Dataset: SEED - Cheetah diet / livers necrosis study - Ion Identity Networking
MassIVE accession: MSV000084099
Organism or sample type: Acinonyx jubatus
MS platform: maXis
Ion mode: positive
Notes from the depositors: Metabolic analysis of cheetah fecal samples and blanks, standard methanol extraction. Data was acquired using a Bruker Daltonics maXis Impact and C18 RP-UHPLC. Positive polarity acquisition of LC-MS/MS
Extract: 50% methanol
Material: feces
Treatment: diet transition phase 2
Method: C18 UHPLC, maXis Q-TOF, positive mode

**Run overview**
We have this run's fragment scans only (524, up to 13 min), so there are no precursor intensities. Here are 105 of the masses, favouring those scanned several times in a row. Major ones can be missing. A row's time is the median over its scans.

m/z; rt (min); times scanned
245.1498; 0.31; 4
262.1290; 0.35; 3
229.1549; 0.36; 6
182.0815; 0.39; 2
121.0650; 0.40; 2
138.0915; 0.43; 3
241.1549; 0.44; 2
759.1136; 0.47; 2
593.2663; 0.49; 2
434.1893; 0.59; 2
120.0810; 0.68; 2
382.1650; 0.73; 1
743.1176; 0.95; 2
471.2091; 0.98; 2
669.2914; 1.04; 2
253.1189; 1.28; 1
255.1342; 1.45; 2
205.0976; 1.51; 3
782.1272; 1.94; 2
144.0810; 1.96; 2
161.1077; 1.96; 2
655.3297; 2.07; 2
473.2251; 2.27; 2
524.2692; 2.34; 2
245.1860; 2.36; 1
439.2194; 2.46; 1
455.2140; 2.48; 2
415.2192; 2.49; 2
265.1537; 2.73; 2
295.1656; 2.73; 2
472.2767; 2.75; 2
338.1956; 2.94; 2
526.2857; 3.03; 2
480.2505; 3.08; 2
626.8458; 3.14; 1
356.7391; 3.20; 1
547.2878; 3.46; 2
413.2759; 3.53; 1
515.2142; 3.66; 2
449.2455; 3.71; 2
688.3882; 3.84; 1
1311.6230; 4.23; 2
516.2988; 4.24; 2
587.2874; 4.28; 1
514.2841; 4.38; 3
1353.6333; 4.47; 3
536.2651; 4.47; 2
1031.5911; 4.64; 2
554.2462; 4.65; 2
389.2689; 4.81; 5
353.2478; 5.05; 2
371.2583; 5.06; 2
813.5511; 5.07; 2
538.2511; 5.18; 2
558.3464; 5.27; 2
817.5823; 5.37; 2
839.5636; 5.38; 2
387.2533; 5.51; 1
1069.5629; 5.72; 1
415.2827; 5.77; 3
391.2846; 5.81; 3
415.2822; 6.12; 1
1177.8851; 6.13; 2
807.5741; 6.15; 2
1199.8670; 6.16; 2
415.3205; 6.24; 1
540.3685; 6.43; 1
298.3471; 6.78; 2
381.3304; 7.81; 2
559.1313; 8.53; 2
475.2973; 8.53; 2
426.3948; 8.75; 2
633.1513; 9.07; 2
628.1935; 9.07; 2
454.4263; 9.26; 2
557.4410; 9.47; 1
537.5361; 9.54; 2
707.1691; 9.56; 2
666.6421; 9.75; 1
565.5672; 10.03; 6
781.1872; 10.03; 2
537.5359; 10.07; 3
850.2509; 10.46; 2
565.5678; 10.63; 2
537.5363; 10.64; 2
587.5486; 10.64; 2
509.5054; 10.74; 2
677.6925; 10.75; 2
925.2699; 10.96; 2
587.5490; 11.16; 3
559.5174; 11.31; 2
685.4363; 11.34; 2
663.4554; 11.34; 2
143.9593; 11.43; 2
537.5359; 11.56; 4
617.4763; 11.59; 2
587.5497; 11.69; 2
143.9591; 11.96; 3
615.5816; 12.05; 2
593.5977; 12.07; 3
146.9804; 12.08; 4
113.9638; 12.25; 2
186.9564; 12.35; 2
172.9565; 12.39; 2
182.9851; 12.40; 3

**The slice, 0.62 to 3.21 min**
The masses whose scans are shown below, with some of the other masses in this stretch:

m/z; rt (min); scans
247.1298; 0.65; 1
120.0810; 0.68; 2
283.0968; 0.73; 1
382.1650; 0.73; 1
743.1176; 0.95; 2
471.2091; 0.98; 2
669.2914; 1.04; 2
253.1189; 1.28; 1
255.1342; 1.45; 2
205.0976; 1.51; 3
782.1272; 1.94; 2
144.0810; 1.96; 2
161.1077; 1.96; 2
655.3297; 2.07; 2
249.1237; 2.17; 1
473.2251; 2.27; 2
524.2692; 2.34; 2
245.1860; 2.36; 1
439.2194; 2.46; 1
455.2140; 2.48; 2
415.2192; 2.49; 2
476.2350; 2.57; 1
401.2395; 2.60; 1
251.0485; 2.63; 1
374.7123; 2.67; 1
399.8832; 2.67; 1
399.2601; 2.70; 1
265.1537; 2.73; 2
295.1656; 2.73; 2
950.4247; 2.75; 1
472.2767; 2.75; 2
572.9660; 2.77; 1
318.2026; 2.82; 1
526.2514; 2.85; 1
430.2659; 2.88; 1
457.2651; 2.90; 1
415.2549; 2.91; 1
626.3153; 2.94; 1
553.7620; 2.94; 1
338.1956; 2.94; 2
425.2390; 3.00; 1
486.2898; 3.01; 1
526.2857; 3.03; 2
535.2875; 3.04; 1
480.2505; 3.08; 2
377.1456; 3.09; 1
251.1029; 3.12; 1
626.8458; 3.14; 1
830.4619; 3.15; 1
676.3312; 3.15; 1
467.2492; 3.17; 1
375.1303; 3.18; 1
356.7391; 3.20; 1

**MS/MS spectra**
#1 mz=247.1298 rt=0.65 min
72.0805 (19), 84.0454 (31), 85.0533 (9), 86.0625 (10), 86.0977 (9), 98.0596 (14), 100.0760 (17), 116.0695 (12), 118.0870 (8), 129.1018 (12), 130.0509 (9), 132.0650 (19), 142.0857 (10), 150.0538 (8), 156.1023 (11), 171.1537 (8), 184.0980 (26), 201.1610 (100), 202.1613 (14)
Ion formula probably C10H19N2O5+. The call may need more than this one scan. Estimated probability 0.54.
Peak formulas, by exact mass: 184.0980: C9H14NO3+; 156.1023: C8H14NO2+; 142.0857: C7H12NO2+; 132.0650: C5H10NO3+; 130.0509: C5H8NO3+; 129.1018: C6H13N2O+; 118.0870: C5H12NO2+; 100.0760: C5H10NO+; 98.0596: C5H8NO+; 84.0454: C4H6NO+; 72.0805: C4H10N+

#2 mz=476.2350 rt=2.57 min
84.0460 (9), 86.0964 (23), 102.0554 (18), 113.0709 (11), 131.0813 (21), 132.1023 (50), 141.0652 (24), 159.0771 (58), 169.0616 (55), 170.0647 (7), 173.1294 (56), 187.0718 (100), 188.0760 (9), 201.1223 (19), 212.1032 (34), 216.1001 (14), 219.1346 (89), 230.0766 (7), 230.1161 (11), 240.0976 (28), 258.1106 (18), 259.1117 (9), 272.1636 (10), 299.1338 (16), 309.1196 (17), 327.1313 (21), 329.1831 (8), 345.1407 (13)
Ion C19H34N5O9+, likely [M+H]+ of C19H33N5O9; structure open. Estimated probability 0.99.
Peak formulas, by exact mass: 345.1407: C13H21N4O7+; 329.1831: C14H25N4O5+; 299.1338: C11H23O9+; 240.0976: C10H14N3O4+; 230.0766: C8H12N3O5+; 219.1346: C9H19N2O4+; 212.1032: C9H14N3O3+; 187.0718: C7H11N2O4+; 173.1294: C8H17N2O2+; 169.0616: C7H9N2O3+; 159.0771: C6H11N2O3+; 141.0652: C6H9N2O2+; 132.1023: C6H14NO2+; 131.0813: C5H11N2O2+; 113.0709: C5H9N2O+; 102.0554: C4H8NO2+; 86.0964: C5H12N+

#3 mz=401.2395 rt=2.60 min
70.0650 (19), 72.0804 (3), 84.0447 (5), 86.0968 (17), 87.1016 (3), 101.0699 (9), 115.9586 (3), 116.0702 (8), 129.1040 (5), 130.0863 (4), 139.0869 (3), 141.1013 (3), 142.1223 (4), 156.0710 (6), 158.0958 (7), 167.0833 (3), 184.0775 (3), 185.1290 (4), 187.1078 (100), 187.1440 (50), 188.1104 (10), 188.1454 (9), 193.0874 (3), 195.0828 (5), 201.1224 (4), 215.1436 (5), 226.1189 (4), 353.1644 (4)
Ion C18H33N4O6+, likely [M+H]+ of C18H32N4O6; structure open. Estimated probability 0.94.
Peak formulas, by exact mass: 215.1436: C15H19O+; 187.1440: C9H19N2O2+; 187.1078: C8H15N2O3+; 185.1290: C9H17N2O2+; 158.0958: C11H12N+; 130.0863: C6H12NO2+; 116.0702: C5H10NO2+; 86.0968: C5H12N+; 84.0447: C4H6NO+; 70.0650: C4H8N+

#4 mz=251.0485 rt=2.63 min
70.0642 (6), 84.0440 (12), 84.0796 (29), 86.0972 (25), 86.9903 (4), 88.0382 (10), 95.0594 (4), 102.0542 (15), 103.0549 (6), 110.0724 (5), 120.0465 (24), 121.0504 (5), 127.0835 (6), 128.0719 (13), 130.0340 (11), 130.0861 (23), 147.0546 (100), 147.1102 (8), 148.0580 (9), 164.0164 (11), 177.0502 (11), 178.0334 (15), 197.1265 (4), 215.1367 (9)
Low-mass fragments fit 84.0440 C4H6NO+. No confident formula. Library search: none.

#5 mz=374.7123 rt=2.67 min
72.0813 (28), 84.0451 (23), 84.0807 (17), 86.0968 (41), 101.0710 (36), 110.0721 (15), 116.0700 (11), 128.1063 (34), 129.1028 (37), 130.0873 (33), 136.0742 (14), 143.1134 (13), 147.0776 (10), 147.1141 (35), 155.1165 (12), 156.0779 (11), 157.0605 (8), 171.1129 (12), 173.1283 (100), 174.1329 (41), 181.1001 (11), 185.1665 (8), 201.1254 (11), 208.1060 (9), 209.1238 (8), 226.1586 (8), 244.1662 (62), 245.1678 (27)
Low-mass fragments fit 173.1283 C8H17N2O2+, 171.1129 C8H15N2O2+, 157.0605 C6H9N2O3+, 129.1028 C6H13N2O+, 101.0710 C4H9N2O+, 86.0968 C5H12N+, 84.0807 C5H10N+, 72.0813 C4H10N+. No confident formula. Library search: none.

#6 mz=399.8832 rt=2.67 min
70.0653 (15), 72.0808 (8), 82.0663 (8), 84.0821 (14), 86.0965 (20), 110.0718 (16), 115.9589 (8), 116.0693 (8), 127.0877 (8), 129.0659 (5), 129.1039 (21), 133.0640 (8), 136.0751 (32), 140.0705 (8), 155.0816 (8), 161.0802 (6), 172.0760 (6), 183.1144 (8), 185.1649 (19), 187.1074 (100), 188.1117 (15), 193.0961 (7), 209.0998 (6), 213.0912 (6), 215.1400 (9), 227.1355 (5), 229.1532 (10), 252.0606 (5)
Low-mass fragments fit 155.0816 C7H11N2O2+, 140.0705 C7H10NO2+, 129.0659 C5H9N2O2+, 110.0718 C5H8N3+, 86.0965 C5H12N+, 72.0808 C4H10N+, 70.0653 C4H8N+. No confident formula. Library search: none.

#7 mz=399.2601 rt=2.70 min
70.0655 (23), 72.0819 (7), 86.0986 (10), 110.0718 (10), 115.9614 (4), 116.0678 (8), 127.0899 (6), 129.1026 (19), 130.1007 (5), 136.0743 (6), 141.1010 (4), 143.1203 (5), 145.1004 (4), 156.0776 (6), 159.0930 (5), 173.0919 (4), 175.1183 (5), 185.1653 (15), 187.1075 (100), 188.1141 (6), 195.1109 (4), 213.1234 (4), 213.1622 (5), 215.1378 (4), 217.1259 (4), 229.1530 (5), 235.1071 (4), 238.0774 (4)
Ion C19H35N4O5+, likely [M+H]+ of C19H34N4O5; structure open. Estimated probability 0.94. Class: Polypeptides.
Chance of each structure for C19H34N4O5 [M+H]+: 6% CC(C)CC(N)C(=O)NC(C(=O)N1CCCC1C(=O)NC(C)C(=O)O)C(C)C (in silico); 4% CCC(C)C(N)C(=O)NC(C(=O)N1CCCC1C(=O)NC(C)C(=O)O)C(C)C (in silico); 4% CCC(C)C(NC(=O)C(N)C(C)C)C(=O)N1CCCC1C(=O)NC(C)C(=O)O (in silico); 86% not listed
Peak formulas, by exact mass: 187.1075: C8H15N2O3+; 185.1653: C10H21N2O+; 175.1183: C6H15N4O2+; 156.0776: C6H10N3O2+; 129.1026: C6H13N2O+; 110.0718: C5H8N3+; 70.0655: C4H8N+

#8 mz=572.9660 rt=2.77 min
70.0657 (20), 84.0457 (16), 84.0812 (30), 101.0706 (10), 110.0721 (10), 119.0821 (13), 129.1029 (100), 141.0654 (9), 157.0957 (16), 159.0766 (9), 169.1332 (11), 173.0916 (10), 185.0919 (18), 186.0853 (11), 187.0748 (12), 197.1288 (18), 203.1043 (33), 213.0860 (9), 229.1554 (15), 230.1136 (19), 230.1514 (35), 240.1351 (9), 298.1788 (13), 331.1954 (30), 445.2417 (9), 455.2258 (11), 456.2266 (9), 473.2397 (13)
Low-mass fragments fit 159.0766 C6H11N2O3+, 129.1029 C6H13N2O+, 119.0821 C4H11N2O2+, 101.0706 C4H9N2O+, 84.0812 C5H10N+, 70.0657 C4H8N+. No confident formula. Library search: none.

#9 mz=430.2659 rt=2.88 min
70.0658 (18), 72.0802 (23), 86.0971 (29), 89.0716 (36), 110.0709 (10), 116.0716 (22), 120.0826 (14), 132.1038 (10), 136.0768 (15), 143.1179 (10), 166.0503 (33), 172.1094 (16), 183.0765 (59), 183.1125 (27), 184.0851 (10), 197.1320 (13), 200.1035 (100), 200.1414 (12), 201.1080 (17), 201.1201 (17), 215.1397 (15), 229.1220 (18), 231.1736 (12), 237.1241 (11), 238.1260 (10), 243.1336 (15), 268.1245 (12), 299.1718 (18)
Ion C19H36N5O6+, likely [M+H]+ of C19H35N5O6; structure open. Estimated probability 0.92.
Chance of each structure for C19H35N5O6 [M+H]+: 7% CC(C)CC(NC(=O)C(NC(=O)C(CCC(N)=O)NC(=O)C(C)N)C(C)C)C(=O)O (in silico); 5% CCC(C)C(NC(=O)C(NC(=O)C(CCC(N)=O)NC(=O)C(C)N)C(C)C)C(=O)O (in silico); 88% not listed
Peak formulas, by exact mass: 299.1718: C13H23N4O4+; 268.1245: C7H18N5O6+; 243.1336: C11H19N2O4+; 237.1241: C12H17N2O3+; 231.1736: C14H21N3+•; 229.1220: C15H17O2+; 215.1397: C10H19N2O3+; 200.1035: C8H14N3O3+; 197.1320: C15H17+; 184.0851: C8H12N2O3+•; 183.1125: C9H15N2O2+; 183.0765: C8H11N2O3+; 166.0503: C8H8NO3+; 143.1179: C7H15N2O+; 136.0768: C8H10NO+; 116.0716: C5H10NO2+; 110.0709: C5H8N3+; 89.0716: C3H9N2O+; 86.0971: C5H12N+; 72.0802: C4H10N+; 70.0658: C4H8N+

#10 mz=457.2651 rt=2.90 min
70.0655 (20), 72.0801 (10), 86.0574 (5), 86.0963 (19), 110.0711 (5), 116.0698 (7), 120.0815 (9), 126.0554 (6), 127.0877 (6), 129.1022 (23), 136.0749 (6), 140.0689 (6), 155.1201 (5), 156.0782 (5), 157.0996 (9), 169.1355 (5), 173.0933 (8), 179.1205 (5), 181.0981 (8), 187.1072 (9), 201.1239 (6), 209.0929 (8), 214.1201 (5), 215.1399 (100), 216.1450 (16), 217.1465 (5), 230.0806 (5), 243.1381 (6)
Ion C21H37N4O7+, likely [M+H]+ of C21H36N4O7; structure open. Estimated probability 0.92.
Peak formulas, by exact mass: 243.1381: C16H19O2+; 230.0806: C13H12NO3+; 215.1399: C10H19N2O3+; 209.0929: C10H13N2O3+; 201.1239: C9H17N2O3+; 187.1072: C8H15N2O3+; 181.0981: C9H13N2O2+; 129.1022: C6H13N2O+; 127.0877: C6H11N2O+; 126.0554: C6H8NO2+; 120.0815: C8H10N+; 110.0711: C5H8N3+; 86.0963: C5H12N+; 72.0801: C4H10N+; 70.0655: C4H8N+

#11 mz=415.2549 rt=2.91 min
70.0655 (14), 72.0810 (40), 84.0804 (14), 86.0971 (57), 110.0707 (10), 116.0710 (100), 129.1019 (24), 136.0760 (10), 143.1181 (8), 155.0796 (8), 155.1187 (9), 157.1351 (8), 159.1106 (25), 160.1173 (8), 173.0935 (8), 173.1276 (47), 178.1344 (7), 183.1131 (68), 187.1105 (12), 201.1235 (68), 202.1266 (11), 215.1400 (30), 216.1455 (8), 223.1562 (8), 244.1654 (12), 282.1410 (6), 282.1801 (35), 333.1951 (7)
Ion C19H35N4O6+, likely [M+H]+ of C19H34N4O6; structure open. Estimated probability 0.97.
Chance of each structure for C19H34N4O6 [M+H]+: 9% CC(C)CC(N)C(=O)NC(CO)C(=O)NC(C(=O)N1CCCC1C(=O)O)C(C)C (in silico); 5% CCC(C)C(N)C(=O)NC(CO)C(=O)NC(C(=O)N1CCCC1C(=O)O)C(C)C (in silico); 86% not listed
Peak formulas, by exact mass: 244.1654: C11H22N3O3+; 223.1562: C11H19N4O+; 215.1400: C10H19N2O3+; 201.1235: C9H17N2O3+; 187.1105: C11H13N3+•; 183.1131: C9H15N2O2+; 178.1344: C10H16N3+; 155.1187: C8H15N2O+; 143.1181: C7H15N2O+; 136.0760: C8H10NO+; 129.1019: C6H13N2O+; 116.0710: C5H10NO2+; 110.0707: C5H8N3+; 86.0971: C5H12N+; 84.0804: C5H10N+; 72.0810: C4H10N+; 70.0655: C4H8N+

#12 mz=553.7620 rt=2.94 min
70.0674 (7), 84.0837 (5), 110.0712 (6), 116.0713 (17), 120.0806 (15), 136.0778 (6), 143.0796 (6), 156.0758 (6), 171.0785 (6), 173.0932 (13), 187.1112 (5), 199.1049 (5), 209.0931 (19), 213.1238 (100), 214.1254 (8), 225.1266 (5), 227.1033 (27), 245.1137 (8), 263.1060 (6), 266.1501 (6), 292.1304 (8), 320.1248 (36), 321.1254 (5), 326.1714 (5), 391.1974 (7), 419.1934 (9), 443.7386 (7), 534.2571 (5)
Low-mass fragments fit 120.0806 C8H10N+, 110.0712 C5H8N3+. No confident formula. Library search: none.

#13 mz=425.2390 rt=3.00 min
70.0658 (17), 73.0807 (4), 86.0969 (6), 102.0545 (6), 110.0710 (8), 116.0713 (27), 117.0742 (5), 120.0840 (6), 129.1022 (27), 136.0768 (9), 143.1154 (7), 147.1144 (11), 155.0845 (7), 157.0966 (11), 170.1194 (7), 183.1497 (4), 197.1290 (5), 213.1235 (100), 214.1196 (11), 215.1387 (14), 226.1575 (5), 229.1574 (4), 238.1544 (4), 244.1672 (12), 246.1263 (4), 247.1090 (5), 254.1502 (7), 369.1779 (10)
Ion formula probably C20H33N4O6+. This scan alone may not settle the call. Estimated probability 0.86.
Peak formulas, by exact mass: 369.1779: C16H25N4O6+; 254.1502: C12H20N3O3+; 238.1544: C12H20N3O2+; 215.1387: C10H19N2O3+; 214.1196: C9H16N3O3+; 213.1235: C10H17N2O3+; 197.1290: C10H17N2O2+; 183.1497: C10H19N2O+; 157.0966: C7H13N2O2+; 136.0768: C8H10NO+; 129.1022: C6H13N2O+; 116.0713: C5H10NO2+; 110.0710: C5H8N3+; 102.0545: C4H8NO2+; 86.0969: C5H12N+; 70.0658: C4H8N+

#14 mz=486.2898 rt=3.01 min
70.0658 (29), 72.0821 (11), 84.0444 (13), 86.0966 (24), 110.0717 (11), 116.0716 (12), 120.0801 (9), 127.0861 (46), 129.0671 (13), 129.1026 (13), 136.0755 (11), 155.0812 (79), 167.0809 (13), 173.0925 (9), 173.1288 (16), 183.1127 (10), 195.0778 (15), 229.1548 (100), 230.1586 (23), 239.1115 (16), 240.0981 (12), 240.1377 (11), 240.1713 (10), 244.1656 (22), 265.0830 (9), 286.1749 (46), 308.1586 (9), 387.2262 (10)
Ion formula probably C25H44NO6S+. The call may need more than this one scan.

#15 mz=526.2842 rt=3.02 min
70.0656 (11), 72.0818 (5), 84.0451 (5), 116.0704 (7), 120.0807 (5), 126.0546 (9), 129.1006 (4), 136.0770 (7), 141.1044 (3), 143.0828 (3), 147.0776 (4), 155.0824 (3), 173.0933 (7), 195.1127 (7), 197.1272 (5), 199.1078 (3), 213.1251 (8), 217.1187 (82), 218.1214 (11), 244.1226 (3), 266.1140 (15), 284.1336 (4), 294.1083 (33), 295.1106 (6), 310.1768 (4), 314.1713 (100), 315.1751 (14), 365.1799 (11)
Low-mass fragments fit 126.0546 C6H8NO2+, 120.0807 C8H10N+, 116.0704 C5H10NO2+, 70.0656 C4H8N+. No confident formula. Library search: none.

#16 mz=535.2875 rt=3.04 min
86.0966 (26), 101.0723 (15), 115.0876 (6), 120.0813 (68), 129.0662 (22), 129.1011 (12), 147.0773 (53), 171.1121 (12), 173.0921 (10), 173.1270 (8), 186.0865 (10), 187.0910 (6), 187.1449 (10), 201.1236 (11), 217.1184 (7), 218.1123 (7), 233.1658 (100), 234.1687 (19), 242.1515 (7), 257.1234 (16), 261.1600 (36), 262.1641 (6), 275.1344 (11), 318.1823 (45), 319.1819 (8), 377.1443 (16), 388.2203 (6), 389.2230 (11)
Ion C25H39N6O7+, likely [M+H]+ of C25H38N6O7; structure open. Estimated probability 0.95.
Peak formulas, by exact mass: 388.2203: C16H30N5O6+; 318.1823: C17H24N3O3+; 275.1344: C10H19N4O5+; 261.1600: C15H21N2O2+; 233.1658: C14H21N2O+; 217.1184: C9H17N2O4+; 201.1236: C9H17N2O3+; 187.1449: C9H19N2O2+; 173.0921: C7H13N2O3+; 147.0773: C5H11N2O3+; 129.0662: C5H9N2O2+; 120.0813: C8H10N+; 115.0876: C5H11N2O+; 86.0966: C5H12N+

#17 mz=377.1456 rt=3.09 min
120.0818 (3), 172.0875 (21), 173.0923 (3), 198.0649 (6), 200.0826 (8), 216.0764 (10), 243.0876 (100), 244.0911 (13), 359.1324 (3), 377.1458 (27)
Level 3: C17H20N4O6 | [M+H]+ | Riboflavin or isomer | n1c2n(CC(O)C(O)C(O)CO)c3cc(C)c(C)cc3nc-2c(=O)[nH]c1=O.
Peak formulas, by exact mass: 377.1458: C17H21N4O6+ precursor; 243.0876: C12H11N4O2+; 200.0826: C11H10N3O+; 172.0875: C10H10N3+

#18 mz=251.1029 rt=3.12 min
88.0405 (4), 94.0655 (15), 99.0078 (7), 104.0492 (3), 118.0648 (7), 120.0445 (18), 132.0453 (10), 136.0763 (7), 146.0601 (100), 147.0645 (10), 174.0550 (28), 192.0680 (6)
[M+H]+ of C12H14N2O4; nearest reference CC(=O)NC(CC(=O)c1ccccc1N)C(=O)O, or a close isomer.
Peak formulas, by exact mass: 174.0550: C10H8NO2+; 146.0601: C9H8NO+; 136.0763: C8H10NO+; 132.0453: C8H6NO+; 120.0445: C7H6NO+; 104.0492: C7H6N+; 99.0078: C4H3O3+; 94.0655: C6H8N+

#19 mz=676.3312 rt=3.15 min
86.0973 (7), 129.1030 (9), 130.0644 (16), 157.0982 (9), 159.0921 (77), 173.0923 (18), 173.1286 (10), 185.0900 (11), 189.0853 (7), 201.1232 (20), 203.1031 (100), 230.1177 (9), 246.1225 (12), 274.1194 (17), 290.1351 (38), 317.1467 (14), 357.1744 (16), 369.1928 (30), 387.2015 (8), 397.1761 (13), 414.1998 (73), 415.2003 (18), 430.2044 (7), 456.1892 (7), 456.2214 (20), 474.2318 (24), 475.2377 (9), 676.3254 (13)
Ion C31H46N7O10+, likely [M+H]+ of C31H45N7O10; structure open. Estimated probability 0.93. Class: Polypeptides.
Peak formulas, by exact mass: 676.3254: C31H46N7O10+ precursor; 474.2318: C18H32N7O8+; 456.2214: C18H30N7O7+; 456.1892: C22H26N5O6+; 430.2044: C16H28N7O7+; 414.1998: C17H28N5O7+; 397.1761: C22H25N2O5+; 387.2015: C19H31O8+; 369.1928: C20H25N4O3+; 317.1467: C12H21N4O6+; 290.1351: C11H20N3O6+; 274.1194: C14H16N3O3+; 246.1225: C11H14N6O+•; 230.1177: C14H16NO2+; 203.1031: C8H15N2O4+; 201.1232: C9H17N2O3+; 185.0900: C6H11N5O2+•; 173.1286: C8H17N2O2+; 173.0923: C7H13N2O3+; 159.0921: C10H11N2+; 157.0982: C7H13N2O2+; 130.0644: C9H8N+; 129.1030: C6H13N2O+; 86.0973: C5H12N+

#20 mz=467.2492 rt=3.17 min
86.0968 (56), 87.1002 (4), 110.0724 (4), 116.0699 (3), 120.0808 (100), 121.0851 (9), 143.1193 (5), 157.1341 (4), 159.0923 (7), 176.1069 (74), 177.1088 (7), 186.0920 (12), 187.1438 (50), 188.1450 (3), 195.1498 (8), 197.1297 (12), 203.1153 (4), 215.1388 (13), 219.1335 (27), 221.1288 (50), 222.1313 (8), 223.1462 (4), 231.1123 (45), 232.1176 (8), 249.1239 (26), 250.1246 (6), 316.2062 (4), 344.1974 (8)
Ion C22H35N4O7+, likely [M+H]+ of C22H34N4O7; structure open. Estimated probability 1.00.
Chance of each structure for C22H34N4O7 [M+H]+: 16% CC(C)CC(NC(=O)C(NC(=O)C(N)Cc1ccccc1)C(C)O)C(=O)NC(CO)C(=O)O (in silico); 7% CCC(C)C(NC(=O)C(NC(=O)C(N)Cc1ccccc1)C(C)O)C(=O)NC(CO)C(=O)O (in silico); 77% not listed
Peak formulas, by exact mass: 344.1974: C19H26N3O3+; 249.1239: C13H17N2O3+; 231.1123: C13H15N2O2+; 221.1288: C12H17N2O2+; 219.1335: C9H19N2O4+; 215.1388: C10H19N2O3+; 197.1297: C10H17N2O2+; 195.1498: C11H19N2O+; 187.1438: C9H19N2O2+; 186.0920: C12H12NO+; 176.1069: C11H14NO+; 159.0923: C10H11N2+; 120.0808: C8H10N+; 86.0968: C5H12N+

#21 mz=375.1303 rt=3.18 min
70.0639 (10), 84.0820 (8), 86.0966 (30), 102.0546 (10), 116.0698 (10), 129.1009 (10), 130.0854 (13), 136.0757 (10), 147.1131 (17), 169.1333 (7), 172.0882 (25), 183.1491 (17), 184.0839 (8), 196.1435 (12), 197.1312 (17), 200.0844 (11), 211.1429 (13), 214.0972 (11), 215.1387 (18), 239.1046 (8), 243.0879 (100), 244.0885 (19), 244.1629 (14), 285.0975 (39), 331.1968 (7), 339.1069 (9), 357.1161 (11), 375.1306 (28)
Ion formula probably C17H19N4O6+. Estimated probability 0.80.
Chance of each structure for C17H18N4O6 [M+H]+: 20% Vitamin B2 aldehyde, Cc1cc2nc3c(=O)[nH]c(=O)nc-3n(CC(O)C(O)C(O)C=O)c2cc1C; 16% 1-(a-ribofuranosyl)-lumichrome, Cc1cc2nc3c(=O)[nH]c(=O)n(C4OC(CO)C(O)C4O)c3nc2cc1C; 7% Cc1cc2nc3c(=O)[nH]c(=O)nc-3n(CC3OC(O)C(O)C3O)c2cc1C; 4% Cc1cc2nc3c(=O)n(C4OC(CO)C(O)C4O)c(=O)nc-3[nH]c2cc1C (in silico); 53% not listed
Peak formulas, by exact mass: 375.1306: C17H19N4O6+ precursor; 243.0879: C12H11N4O2+; 214.0972: C12H12N3O+; 200.0844: C13H12O2+•; 172.0882: C12H12O+•; 136.0757: C8H10NO+; 116.0698: C5H10NO2+; 102.0546: C4H8NO2+; 86.0966: C5H12N+

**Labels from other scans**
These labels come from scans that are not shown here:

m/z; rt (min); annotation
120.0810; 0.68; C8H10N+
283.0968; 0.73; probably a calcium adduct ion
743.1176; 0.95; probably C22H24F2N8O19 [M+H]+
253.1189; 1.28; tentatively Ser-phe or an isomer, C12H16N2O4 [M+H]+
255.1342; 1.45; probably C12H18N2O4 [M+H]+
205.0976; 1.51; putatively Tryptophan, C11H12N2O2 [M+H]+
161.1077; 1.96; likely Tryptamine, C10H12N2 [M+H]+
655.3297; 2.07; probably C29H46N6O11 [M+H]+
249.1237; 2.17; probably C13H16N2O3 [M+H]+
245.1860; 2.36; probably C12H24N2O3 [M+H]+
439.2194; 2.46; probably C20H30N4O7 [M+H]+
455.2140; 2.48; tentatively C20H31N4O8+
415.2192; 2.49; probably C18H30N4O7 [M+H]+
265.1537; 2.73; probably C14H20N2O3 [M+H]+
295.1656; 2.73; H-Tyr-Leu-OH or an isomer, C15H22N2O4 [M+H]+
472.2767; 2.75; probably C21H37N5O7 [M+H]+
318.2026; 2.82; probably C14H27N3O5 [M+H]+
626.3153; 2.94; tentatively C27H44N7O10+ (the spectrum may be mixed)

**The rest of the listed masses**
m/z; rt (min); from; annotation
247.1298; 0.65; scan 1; tentatively C10H19N2O5+
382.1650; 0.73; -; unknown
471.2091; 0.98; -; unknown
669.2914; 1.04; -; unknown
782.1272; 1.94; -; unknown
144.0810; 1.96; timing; probably [M+H-NH3]+ of the molecule that gives 161.1077 (likely Tryptamine)
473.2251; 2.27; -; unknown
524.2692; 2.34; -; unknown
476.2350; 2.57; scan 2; probably C19H33N5O9 [M+H]+
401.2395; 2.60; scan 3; probably C18H32N4O6 [M+H]+
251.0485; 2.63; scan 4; unknown
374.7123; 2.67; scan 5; unknown
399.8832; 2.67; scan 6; unknown
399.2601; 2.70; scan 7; probably C19H34N4O5 [M+H]+
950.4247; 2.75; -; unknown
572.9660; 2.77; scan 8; unknown
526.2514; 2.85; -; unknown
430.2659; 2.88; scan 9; probably C19H35N5O6 [M+H]+
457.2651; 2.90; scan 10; probably C21H36N4O7 [M+H]+
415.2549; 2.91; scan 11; probably C19H34N4O6 [M+H]+
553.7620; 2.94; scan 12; unknown
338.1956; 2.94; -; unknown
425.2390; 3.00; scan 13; tentatively C20H33N4O6+
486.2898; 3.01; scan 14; tentatively C25H44NO6S+
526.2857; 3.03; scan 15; unknown
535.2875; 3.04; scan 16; probably C25H38N6O7 [M+H]+
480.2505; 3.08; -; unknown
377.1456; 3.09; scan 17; tentatively Riboflavin or an isomer, C17H20N4O6 [M+H]+
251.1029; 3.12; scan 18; tentatively CC(=O)NC(CC(=O)c1ccccc1N)C(=O)O or an isomer, C12H14N2O4 [M+H]+
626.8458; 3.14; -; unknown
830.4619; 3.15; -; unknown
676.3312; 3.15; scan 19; probably C31H45N7O10 [M+H]+
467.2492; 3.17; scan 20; probably C22H34N4O7 [M+H]+
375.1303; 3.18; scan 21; tentatively C17H19N4O6+
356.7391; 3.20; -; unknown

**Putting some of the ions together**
- At 1.96 min, 2 masses probably come from one molecule, likely Tryptamine (C10H12N2): 161.1077 [M+H]+ and 144.0810 [M+H-NH3]+.